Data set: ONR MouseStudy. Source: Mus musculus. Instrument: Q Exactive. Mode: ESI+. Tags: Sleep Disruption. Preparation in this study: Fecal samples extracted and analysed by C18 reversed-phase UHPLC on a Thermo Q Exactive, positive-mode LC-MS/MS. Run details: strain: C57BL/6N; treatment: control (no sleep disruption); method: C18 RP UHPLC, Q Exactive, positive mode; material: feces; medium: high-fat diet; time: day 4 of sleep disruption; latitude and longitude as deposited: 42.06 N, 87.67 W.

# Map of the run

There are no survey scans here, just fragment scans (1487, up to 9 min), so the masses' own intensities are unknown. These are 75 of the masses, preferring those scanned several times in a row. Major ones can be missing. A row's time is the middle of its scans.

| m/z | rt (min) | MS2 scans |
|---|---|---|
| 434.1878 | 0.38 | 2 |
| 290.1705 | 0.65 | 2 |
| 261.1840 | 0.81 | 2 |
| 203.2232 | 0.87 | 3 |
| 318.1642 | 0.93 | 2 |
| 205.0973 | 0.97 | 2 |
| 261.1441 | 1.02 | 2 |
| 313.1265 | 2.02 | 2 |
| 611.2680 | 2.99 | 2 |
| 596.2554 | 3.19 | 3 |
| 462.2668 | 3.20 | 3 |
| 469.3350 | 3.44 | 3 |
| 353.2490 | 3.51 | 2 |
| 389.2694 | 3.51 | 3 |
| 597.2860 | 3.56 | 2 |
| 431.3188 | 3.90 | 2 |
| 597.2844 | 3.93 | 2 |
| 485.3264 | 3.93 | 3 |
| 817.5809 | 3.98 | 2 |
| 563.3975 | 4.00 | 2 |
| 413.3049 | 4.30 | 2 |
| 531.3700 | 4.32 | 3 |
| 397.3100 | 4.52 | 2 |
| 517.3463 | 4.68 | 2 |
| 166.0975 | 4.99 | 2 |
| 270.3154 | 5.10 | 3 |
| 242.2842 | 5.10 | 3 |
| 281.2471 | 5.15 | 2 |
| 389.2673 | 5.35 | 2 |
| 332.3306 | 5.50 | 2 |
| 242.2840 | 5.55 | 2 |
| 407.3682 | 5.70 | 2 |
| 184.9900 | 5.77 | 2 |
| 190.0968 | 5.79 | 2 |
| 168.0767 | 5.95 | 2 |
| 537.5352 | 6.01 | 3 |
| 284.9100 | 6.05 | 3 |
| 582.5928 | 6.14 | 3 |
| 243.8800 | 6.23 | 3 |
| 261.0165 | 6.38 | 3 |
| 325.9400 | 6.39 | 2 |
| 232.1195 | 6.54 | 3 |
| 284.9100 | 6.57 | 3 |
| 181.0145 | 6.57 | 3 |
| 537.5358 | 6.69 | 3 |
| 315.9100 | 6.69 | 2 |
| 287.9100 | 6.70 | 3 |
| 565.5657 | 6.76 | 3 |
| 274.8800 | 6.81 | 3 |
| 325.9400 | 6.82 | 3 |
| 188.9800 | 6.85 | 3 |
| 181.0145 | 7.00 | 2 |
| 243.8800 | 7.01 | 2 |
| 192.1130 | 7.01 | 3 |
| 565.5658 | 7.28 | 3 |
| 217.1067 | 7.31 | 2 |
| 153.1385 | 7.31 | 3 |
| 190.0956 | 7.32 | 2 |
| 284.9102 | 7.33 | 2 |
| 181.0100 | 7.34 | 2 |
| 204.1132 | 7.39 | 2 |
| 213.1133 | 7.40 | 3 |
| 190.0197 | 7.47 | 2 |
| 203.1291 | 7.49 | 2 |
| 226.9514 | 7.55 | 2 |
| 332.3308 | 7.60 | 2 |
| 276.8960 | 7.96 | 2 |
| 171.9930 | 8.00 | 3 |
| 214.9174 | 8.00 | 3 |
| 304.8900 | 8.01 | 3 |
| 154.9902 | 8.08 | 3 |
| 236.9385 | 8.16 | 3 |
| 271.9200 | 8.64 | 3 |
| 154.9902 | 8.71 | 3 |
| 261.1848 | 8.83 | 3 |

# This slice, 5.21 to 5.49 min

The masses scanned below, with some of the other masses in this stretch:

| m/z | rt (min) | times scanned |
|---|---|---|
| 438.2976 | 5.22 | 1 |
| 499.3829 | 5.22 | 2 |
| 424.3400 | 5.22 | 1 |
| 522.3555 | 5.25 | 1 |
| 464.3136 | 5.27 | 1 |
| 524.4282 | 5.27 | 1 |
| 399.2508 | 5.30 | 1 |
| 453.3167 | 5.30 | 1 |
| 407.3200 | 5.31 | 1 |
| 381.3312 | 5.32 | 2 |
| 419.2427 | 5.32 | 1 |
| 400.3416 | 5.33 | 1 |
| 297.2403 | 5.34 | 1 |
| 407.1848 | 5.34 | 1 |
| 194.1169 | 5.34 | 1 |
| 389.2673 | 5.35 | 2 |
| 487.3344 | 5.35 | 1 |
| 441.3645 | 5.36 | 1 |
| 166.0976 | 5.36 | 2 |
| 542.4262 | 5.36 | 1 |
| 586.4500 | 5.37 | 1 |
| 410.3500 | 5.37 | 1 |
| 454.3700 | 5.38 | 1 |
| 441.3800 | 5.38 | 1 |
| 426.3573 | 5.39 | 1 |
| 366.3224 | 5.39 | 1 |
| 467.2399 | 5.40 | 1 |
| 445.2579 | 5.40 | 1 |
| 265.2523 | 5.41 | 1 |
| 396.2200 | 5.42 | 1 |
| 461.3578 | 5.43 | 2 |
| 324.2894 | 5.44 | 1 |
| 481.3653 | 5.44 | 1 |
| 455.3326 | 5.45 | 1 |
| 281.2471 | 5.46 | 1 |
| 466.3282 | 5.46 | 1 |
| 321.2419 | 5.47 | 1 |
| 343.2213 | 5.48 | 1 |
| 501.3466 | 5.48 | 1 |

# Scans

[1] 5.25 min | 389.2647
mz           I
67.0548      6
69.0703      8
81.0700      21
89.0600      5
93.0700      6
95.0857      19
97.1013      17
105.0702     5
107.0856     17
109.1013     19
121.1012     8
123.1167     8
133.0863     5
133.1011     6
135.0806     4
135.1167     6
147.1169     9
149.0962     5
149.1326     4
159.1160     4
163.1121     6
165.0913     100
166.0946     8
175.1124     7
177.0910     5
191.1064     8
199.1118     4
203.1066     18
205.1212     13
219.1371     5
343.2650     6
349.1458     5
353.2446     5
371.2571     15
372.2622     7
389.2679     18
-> Candidate ion formulas, none certain: C19H37N2O6+ 0.87; C22H38NaO4+ 0.08. Top candidate: [M+H]+ of C19H36N2O6. Under C19H37N2O6+: fragments: 353.2446 C19H33N2O4+, 203.1066 C13H15O2+, 199.1118 C14H15O+, 191.1064 C12H15O2+, 177.0910 C11H13O2+, 175.1124 C12H15O+, 165.0913 C10H13O2+, 163.1121 C11H15O+, 159.1160 C12H15+, 149.1326 C11H17+, 149.0962 C10H13O+, 147.1169 C11H15+, 135.1167 C10H15+, 135.0806 C9H11O+, 133.1011 C10H13+, 133.0863 C6H13O3+, 123.1167 C9H15+, 121.1012 C9H13+, 109.1013 C8H13+, 107.0856 C8H11+, 105.0702 C8H9+, 97.1013 C7H13+, 95.0857 C7H11+, 93.0700 C7H9+, 89.0600 C4H9O2+, 81.0700 C6H9+, 69.0703 C5H9+, 67.0548 C5H7+. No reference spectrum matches.

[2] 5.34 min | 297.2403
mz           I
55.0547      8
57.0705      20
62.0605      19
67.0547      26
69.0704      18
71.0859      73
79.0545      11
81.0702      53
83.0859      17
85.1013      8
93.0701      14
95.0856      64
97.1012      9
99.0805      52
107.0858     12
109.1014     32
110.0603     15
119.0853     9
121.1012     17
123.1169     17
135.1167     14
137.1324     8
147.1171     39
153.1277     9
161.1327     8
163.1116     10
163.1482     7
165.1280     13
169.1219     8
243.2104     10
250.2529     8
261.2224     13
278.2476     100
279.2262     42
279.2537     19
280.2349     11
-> The ion is C18H33O3+.
Peak formulas, by exact mass: m/z 55.0547 C4H7+; m/z 57.0705 C4H9+; m/z 67.0547 C5H7+; m/z 69.0704 C5H9+; m/z 71.0859 C5H11+; m/z 79.0545 C6H7+; m/z 81.0702 C6H9+; m/z 83.0859 C6H11+; m/z 85.1013 C6H13+; m/z 93.0701 C7H9+; m/z 95.0856 C7H11+; m/z 97.1012 C7H13+; m/z 99.0805 C6H11O+ loss of C12H22O2; m/z 107.0858 C8H11+ loss of C10H22O3; m/z 109.1014 C8H13+ loss of C10H20O3; m/z 119.0853 C9H11+; m/z 121.1012 C9H13+ loss of C9H20O3; m/z 123.1169 C9H15+ loss of C9H18O3; m/z 135.1167 C10H15+ loss of C8H18O3; m/z 137.1324 C10H17+ loss of C8H16O3; m/z 147.1171 C11H15+; m/z 153.1277 C10H17O+ loss of C8H16O2; m/z 161.1327 C12H17+; m/z 163.1116 C11H15O+; m/z 163.1482 C12H19+ loss of C6H14O3; m/z 165.1280 C11H17O+ loss of C7H16O2; m/z 169.1219 C10H17O2+ loss of C8H16O; m/z 243.2104 C18H27+ loss of 3 H2O; m/z 261.2224 C18H29O+ loss of 2 H2O

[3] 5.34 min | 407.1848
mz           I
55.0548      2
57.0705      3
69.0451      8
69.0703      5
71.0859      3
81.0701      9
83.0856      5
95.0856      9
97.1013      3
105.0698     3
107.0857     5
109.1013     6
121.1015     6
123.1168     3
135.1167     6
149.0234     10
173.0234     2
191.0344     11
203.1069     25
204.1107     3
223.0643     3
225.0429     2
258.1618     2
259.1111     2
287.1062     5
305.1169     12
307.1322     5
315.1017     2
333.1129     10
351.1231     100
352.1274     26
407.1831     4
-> Ion formula probably C25H27O5+.
Peak formulas, by exact mass: m/z 69.0703 C5H9+; m/z 81.0701 C6H9+; m/z 83.0856 C6H11+; m/z 95.0856 C7H11+; m/z 107.0857 C8H11+; m/z 109.1013 C8H13+; m/z 121.1015 C9H13+; m/z 135.1167 C10H15+; m/z 149.0234 C8H5O3+; m/z 191.0344 C10H7O4+; m/z 203.1069 C13H15O2+; m/z 287.1062 C20H15O2+ loss of C5H12O3; m/z 305.1169 C20H17O3+ loss of C5H10O2; m/z 307.1322 C20H19O3+ loss of C5H8O2; m/z 333.1129 C21H17O4+ loss of C4H10O; m/z 351.1231 C21H19O5+ loss of C4H8; m/z 407.1831 C25H27O5+ precursor

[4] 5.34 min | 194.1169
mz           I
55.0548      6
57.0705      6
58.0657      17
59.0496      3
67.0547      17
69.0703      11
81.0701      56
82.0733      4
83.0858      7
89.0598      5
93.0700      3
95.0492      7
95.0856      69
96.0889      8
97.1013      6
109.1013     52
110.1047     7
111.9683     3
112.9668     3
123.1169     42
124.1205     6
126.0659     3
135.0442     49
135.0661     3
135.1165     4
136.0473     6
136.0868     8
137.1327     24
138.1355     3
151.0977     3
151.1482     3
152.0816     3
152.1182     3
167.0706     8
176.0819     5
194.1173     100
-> Ion C11H16NO2+, likely [M+H]+ of C11H15NO2; structure open.
Peak formulas, by exact mass: m/z 55.0548 C4H7+ loss of C7H9NO2; m/z 57.0705 C4H9+ loss of C7H7NO2; m/z 58.0657 C3H8N+ loss of C8H8O2; m/z 59.0496 C3H7O+ loss of C8H9NO; m/z 67.0547 C5H7+ loss of C6H9NO2; m/z 69.0703 C5H9+ loss of C6H7NO2; m/z 81.0701 C6H9+ loss of C5H7NO2; m/z 83.0858 C6H11+ loss of C5H5NO2; m/z 93.0700 C7H9+ loss of C4H7NO2; m/z 95.0492 C6H7O+ loss of C5H9NO; m/z 95.0856 C7H11+ loss of C4H5NO2; m/z 97.1013 C7H13+ loss of C4H3NO2; m/z 109.1013 C8H13+ loss of C3H3NO2; m/z 123.1169 C9H15+ loss of C2HNO2; m/z 135.0442 C8H7O2+ loss of C3H9N; m/z 135.1165 C10H15+ loss of CHNO2; m/z 194.1173 C11H16NO2+ precursor

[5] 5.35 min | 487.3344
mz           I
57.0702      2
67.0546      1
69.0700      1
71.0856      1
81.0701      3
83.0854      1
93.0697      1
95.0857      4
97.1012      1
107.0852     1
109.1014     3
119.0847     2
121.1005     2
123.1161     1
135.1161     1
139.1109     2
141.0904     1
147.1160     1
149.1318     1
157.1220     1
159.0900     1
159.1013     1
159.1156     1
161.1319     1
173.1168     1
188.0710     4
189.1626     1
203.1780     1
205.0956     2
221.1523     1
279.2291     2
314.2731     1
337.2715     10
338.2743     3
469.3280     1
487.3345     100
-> Fragments with one fitting formula: 161.1319 C12H17+, 149.1318 C11H17+, 135.1161 C10H15+, 123.1161 C9H15+, 121.1005 C9H13+, 109.1014 C8H13+, 107.0852 C8H11+, 97.1012 C7H13+, 95.0857 C7H11+, 93.0697 C7H9+, 83.0854 C6H11+, 81.0701 C6H9+, 71.0856 C5H11+, 69.0700 C5H9+, 67.0546 C5H7+, 57.0702 C4H9+. Formula: undetermined. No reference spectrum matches.

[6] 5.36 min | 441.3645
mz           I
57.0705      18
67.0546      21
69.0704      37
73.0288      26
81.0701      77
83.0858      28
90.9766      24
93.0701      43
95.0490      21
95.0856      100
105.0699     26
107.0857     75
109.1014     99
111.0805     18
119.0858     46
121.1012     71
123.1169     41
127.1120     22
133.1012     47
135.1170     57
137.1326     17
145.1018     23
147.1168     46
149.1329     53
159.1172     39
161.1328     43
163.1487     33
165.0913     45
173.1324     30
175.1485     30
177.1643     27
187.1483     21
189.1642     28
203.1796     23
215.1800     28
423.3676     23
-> Fragments with one fitting formula: 173.1324 C13H17+, 163.1487 C12H19+, 161.1328 C12H17+, 159.1172 C12H15+, 149.1329 C11H17+, 147.1168 C11H15+, 145.1018 C11H13+, 137.1326 C10H17+, 135.1170 C10H15+, 133.1012 C10H13+, 127.1120 C8H15O+, 123.1169 C9H15+, 121.1012 C9H13+, 119.0858 C9H11+, 109.1014 C8H13+, 107.0857 C8H11+, 105.0699 C8H9+, 95.0856 C7H11+, 93.0701 C7H9+, 83.0858 C6H11+, 81.0701 C6H9+, 73.0288 C3H5O2+, 69.0704 C5H9+, 67.0546 C5H7+, 57.0705 C4H9+. Formula: undetermined. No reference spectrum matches.

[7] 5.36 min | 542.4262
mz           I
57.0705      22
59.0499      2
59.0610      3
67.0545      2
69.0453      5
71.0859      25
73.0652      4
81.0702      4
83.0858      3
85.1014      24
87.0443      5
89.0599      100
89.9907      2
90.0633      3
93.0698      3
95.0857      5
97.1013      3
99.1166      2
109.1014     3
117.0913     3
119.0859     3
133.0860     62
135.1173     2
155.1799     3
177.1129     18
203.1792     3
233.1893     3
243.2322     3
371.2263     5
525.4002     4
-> [M+NH4]+ of C27H56O9; a weak lead is CCCCCCCCCCCOCCOCCOCCOCCOCCOCCOCCOCCO or something close to it. Class: Organooxygen compounds.
Peak formulas, by exact mass: m/z 57.0705 C4H9+; m/z 71.0859 C5H11+; m/z 81.0702 C6H9+; m/z 85.1014 C6H13+; m/z 87.0443 C4H7O2+; m/z 89.0599 C4H9O2+; m/z 95.0857 C7H11+; m/z 133.0860 C6H13O3+; m/z 177.1129 C8H17O4+; m/z 371.2263 C16H35O9+ loss of C11H25N; m/z 525.4002 C27H57O9+ loss of NH3

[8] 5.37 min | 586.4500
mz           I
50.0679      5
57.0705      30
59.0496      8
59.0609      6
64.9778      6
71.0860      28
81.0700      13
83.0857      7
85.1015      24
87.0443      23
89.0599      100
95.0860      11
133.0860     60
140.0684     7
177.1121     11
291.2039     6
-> [M+NH4]+ of C29H60O10; a weak lead is CCCCCCCCCCCOCCOCCOCCOCCOCCOCCOCCOCCOCCO or something close to it. Class: Organooxygen compounds.
Peak formulas, by exact mass: m/z 57.0705 C4H9+; m/z 59.0496 C3H7O+; m/z 71.0860 C5H11+; m/z 81.0700 C6H9+; m/z 83.0857 C6H11+; m/z 85.1015 C6H13+; m/z 87.0443 C4H7O2+; m/z 89.0599 C4H9O2+; m/z 95.0860 C7H11+; m/z 133.0860 C6H13O3+; m/z 177.1121 C8H17O4+

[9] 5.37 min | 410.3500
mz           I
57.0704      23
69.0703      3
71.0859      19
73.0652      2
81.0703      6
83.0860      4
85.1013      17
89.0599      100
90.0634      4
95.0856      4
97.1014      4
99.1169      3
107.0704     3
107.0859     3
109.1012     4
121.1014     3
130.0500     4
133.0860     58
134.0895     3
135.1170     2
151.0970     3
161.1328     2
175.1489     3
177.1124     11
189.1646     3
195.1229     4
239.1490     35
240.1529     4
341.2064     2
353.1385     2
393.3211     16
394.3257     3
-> [M+NH4]+ of C21H44O6; a weak lead is 2-[2-[2-[2-(2-undecoxyethoxy)ethoxy]ethoxy]ethoxy]ethanol, CCCCCCCCCCCOCCOCCOCCOCCOCCO or something close to it.
Peak formulas, by exact mass: m/z 57.0704 C4H9+; m/z 71.0859 C5H11+; m/z 81.0703 C6H9+; m/z 83.0860 C6H11+; m/z 85.1013 C6H13+; m/z 95.0856 C7H11+; m/z 109.1012 C8H13+; m/z 239.1490 C10H23O6+ loss of C11H25N; m/z 393.3211 C21H45O6+ loss of NH3

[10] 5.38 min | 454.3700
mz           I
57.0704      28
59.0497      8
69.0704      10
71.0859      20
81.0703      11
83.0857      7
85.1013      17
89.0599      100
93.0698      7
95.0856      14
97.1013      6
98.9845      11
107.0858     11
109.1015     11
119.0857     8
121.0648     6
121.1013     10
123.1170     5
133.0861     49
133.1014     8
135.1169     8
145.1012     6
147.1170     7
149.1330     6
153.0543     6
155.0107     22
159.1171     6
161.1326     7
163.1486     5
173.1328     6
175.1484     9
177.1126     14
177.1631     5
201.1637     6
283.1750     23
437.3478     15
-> [M+NH4]+ of C23H48O7; a weak lead is CCCCCCCCCCCOCCOCCOCCOCCOCCOCCO or something close to it. Class: Organooxygen compounds.
Peak formulas, by exact mass: m/z 57.0704 C4H9+; m/z 59.0497 C3H7O+; m/z 69.0704 C5H9+; m/z 71.0859 C5H11+; m/z 81.0703 C6H9+; m/z 83.0857 C6H11+; m/z 85.1013 C6H13+; m/z 89.0599 C4H9O2+; m/z 93.0698 C7H9+; m/z 95.0856 C7H11+; m/z 97.1013 C7H13+; m/z 107.0858 C8H11+; m/z 109.1015 C8H13+; m/z 119.0857 C9H11+; m/z 121.0648 C8H9O+; m/z 121.1013 C9H13+; m/z 123.1170 C9H15+; m/z 133.0861 C6H13O3+; m/z 133.1014 C10H13+; m/z 135.1169 C10H15+; m/z 145.1012 C11H13+; m/z 147.1170 C11H15+; m/z 149.1330 C11H17+; m/z 153.0543 C8H9O3+; m/z 159.1171 C12H15+; m/z 161.1326 C12H17+; m/z 163.1486 C12H19+; m/z 173.1328 C13H17+; m/z 175.1484 C13H19+; m/z 177.1126 C8H17O4+; m/z 177.1631 C13H21+; m/z 201.1637 C15H21+; m/z 283.1750 C12H27O7+ loss of C11H25N; m/z 437.3478 C23H49O7+ loss of NH3

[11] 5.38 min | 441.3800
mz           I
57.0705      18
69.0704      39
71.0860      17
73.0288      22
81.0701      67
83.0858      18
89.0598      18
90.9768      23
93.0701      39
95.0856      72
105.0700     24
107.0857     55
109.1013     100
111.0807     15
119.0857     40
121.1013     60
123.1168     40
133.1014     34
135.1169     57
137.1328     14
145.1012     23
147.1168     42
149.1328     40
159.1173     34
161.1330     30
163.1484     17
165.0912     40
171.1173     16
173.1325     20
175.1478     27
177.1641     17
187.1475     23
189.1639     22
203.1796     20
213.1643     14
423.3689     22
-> Mass differences fit H2O to 423.3689. Fragments with one fitting formula: 173.1325 C13H17+, 171.1173 C13H15+, 163.1484 C12H19+, 161.1330 C12H17+, 159.1173 C12H15+, 149.1328 C11H17+, 147.1168 C11H15+, 145.1012 C11H13+, 137.1328 C10H17+, 135.1169 C10H15+, 133.1014 C10H13+, 123.1168 C9H15+, 121.1013 C9H13+, 119.0857 C9H11+, 111.0807 C7H11O+, 109.1013 C8H13+, 107.0857 C8H11+, 105.0700 C8H9+, 95.0856 C7H11+, 93.0701 C7H9+, 89.0598 C4H9O2+, 83.0858 C6H11+, 81.0701 C6H9+, 73.0288 C3H5O2+, 71.0860 C5H11+, 69.0704 C5H9+, 57.0705 C4H9+. Formula: undetermined. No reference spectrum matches.

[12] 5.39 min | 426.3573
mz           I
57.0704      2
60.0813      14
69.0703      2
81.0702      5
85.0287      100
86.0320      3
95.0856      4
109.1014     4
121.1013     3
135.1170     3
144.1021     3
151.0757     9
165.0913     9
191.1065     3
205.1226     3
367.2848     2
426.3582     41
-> The ion is C25H48NO4+. Class: Fatty Acyls.
Peak formulas, by exact mass: m/z 60.0813 C3H10N+; m/z 81.0702 C6H9+; m/z 85.0287 C4H5O2+; m/z 95.0856 C7H11+; m/z 151.0757 C9H11O2+; m/z 165.0913 C10H13O2+; m/z 426.3582 C25H48NO4+ precursor

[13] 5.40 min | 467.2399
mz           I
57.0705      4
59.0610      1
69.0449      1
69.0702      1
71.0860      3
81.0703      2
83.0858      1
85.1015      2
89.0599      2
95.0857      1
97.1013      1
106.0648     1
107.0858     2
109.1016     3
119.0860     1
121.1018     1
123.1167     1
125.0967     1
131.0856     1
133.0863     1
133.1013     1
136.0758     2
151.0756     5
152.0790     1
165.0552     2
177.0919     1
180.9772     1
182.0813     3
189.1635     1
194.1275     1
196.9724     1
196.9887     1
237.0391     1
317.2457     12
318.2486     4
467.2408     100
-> Fragments with one fitting formula: 133.1013 C10H13+, 133.0863 C6H13O3+, 131.0856 C10H11+, 125.0967 C8H13O+, 123.1167 C9H15+, 121.1018 C9H13+, 119.0860 C9H11+, 109.1016 C8H13+, 107.0858 C8H11+, 106.0648 C7H8N+, 97.1013 C7H13+, 95.0857 C7H11+, 89.0599 C4H9O2+, 85.1015 C6H13+, 83.0858 C6H11+, 81.0703 C6H9+, 71.0860 C5H11+, 69.0702 C5H9+, 69.0449 C3H5N2+, 59.0610 C2H7N2+, 57.0705 C4H9+. Formula: undetermined. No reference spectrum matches.

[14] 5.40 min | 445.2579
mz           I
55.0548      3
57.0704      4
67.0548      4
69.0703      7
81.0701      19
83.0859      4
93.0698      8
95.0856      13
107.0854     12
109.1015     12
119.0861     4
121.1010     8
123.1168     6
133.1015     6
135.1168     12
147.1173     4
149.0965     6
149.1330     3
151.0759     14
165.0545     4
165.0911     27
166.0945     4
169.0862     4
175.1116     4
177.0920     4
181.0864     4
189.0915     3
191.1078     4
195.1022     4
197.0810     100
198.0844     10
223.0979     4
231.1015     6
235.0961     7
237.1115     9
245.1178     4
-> Ion formula probably C26H37O6+.
Peak formulas, by exact mass: m/z 69.0703 C5H9+; m/z 81.0701 C6H9+; m/z 83.0859 C6H11+; m/z 93.0698 C7H9+; m/z 95.0856 C7H11+; m/z 107.0854 C8H11+; m/z 109.1015 C8H13+; m/z 121.1010 C9H13+; m/z 123.1168 C9H15+; m/z 133.1015 C10H13+; m/z 135.1168 C10H15+; m/z 147.1173 C11H15+; m/z 149.0965 C10H13O+; m/z 151.0759 C9H11O2+; m/z 165.0545 C9H9O3+; m/z 165.0911 C10H13O2+; m/z 177.0920 C11H13O2+; m/z 181.0864 C10H13O3+; m/z 195.1022 C11H15O3+; m/z 197.0810 C10H13O4+; m/z 231.1015 C14H15O3+; m/z 235.0961 C13H15O4+; m/z 237.1115 C13H17O4+

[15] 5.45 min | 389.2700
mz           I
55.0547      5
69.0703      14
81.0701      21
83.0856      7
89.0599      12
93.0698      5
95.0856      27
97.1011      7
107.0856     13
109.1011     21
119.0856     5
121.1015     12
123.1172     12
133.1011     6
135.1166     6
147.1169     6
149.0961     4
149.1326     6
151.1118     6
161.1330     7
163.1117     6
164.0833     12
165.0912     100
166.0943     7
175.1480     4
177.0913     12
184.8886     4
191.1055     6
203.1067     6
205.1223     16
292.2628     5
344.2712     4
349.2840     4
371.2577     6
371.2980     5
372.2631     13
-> Ion C24H37O4+, likely [M+H]+ of C24H36O4; structure open. This scan alone may not settle the call.
Peak formulas, by exact mass: m/z 55.0547 C4H7+; m/z 69.0703 C5H9+; m/z 81.0701 C6H9+; m/z 83.0856 C6H11+; m/z 93.0698 C7H9+; m/z 95.0856 C7H11+; m/z 97.1011 C7H13+; m/z 107.0856 C8H11+; m/z 109.1011 C8H13+; m/z 119.0856 C9H11+; m/z 121.1015 C9H13+; m/z 123.1172 C9H15+; m/z 133.1011 C10H13+; m/z 135.1166 C10H15+; m/z 147.1169 C11H15+; m/z 149.0961 C10H13O+; m/z 149.1326 C11H17+; m/z 151.1118 C10H15O+; m/z 161.1330 C12H17+; m/z 163.1117 C11H15O+; m/z 164.0833 C10H12O2+•; m/z 165.0912 C10H13O2+; m/z 175.1480 C13H19+; m/z 177.0913 C11H13O2+; m/z 203.1067 C13H15O2+ loss of C11H22O2; m/z 205.1223 C13H17O2+ loss of C11H20O2; m/z 371.2577 C24H35O3+ loss of H2O

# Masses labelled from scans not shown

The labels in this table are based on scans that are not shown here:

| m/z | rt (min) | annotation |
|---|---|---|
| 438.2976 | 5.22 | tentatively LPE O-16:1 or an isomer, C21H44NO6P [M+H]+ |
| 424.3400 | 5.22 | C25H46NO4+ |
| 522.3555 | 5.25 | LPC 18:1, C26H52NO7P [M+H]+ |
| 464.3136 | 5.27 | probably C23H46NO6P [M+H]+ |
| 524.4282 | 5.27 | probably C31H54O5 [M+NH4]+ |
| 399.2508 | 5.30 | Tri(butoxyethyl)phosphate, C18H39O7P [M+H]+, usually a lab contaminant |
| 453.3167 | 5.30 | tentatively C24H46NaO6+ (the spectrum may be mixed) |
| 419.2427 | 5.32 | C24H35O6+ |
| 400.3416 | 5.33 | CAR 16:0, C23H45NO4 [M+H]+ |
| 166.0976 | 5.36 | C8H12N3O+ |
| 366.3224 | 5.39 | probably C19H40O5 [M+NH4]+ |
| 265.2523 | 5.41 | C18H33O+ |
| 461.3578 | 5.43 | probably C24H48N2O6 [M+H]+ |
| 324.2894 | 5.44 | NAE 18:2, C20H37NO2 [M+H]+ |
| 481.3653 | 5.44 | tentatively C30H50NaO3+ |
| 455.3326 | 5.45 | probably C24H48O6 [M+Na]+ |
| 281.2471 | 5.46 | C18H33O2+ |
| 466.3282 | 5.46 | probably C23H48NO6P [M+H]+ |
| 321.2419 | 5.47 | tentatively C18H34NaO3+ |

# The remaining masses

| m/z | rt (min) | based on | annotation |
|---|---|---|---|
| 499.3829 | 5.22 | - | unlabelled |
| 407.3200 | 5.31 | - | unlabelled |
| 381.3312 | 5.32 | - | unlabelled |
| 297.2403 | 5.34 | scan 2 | C18H33O3+ |
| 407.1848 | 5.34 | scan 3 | tentatively C25H27O5+ |
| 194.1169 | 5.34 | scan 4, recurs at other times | probably C11H15NO2 [M+H]+ (perhaps background, or a peak's tail) |
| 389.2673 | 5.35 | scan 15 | probably C24H36O4 [M+H]+ |
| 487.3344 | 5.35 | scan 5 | unlabelled |
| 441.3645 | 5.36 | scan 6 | unlabelled |
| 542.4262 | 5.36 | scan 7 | tentatively CCCCCCCCCCCOCCOCCOCCOCCOCCOCCOCCOCCO or an isomer, C27H56O9 [M+NH4]+, usually a lab contaminant |
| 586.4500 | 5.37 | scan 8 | tentatively CCCCCCCCCCCOCCOCCOCCOCCOCCOCCOCCOCCOCCO or an isomer, C29H60O10 [M+NH4]+, usually a lab contaminant |
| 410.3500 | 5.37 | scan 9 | tentatively 2-[2-[2-[2-(2-undecoxyethoxy)ethoxy]ethoxy]ethoxy]ethanol or an isomer, C21H44O6 [M+NH4]+, usually a lab contaminant |
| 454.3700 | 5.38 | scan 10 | tentatively CCCCCCCCCCCOCCOCCOCCOCCOCCOCCO or an isomer, C23H48O7 [M+NH4]+, usually a lab contaminant |
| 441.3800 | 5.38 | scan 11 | unlabelled |
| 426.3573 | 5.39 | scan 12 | C25H48NO4+ |
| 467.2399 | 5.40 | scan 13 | unlabelled |
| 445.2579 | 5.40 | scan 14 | tentatively C26H37O6+ |
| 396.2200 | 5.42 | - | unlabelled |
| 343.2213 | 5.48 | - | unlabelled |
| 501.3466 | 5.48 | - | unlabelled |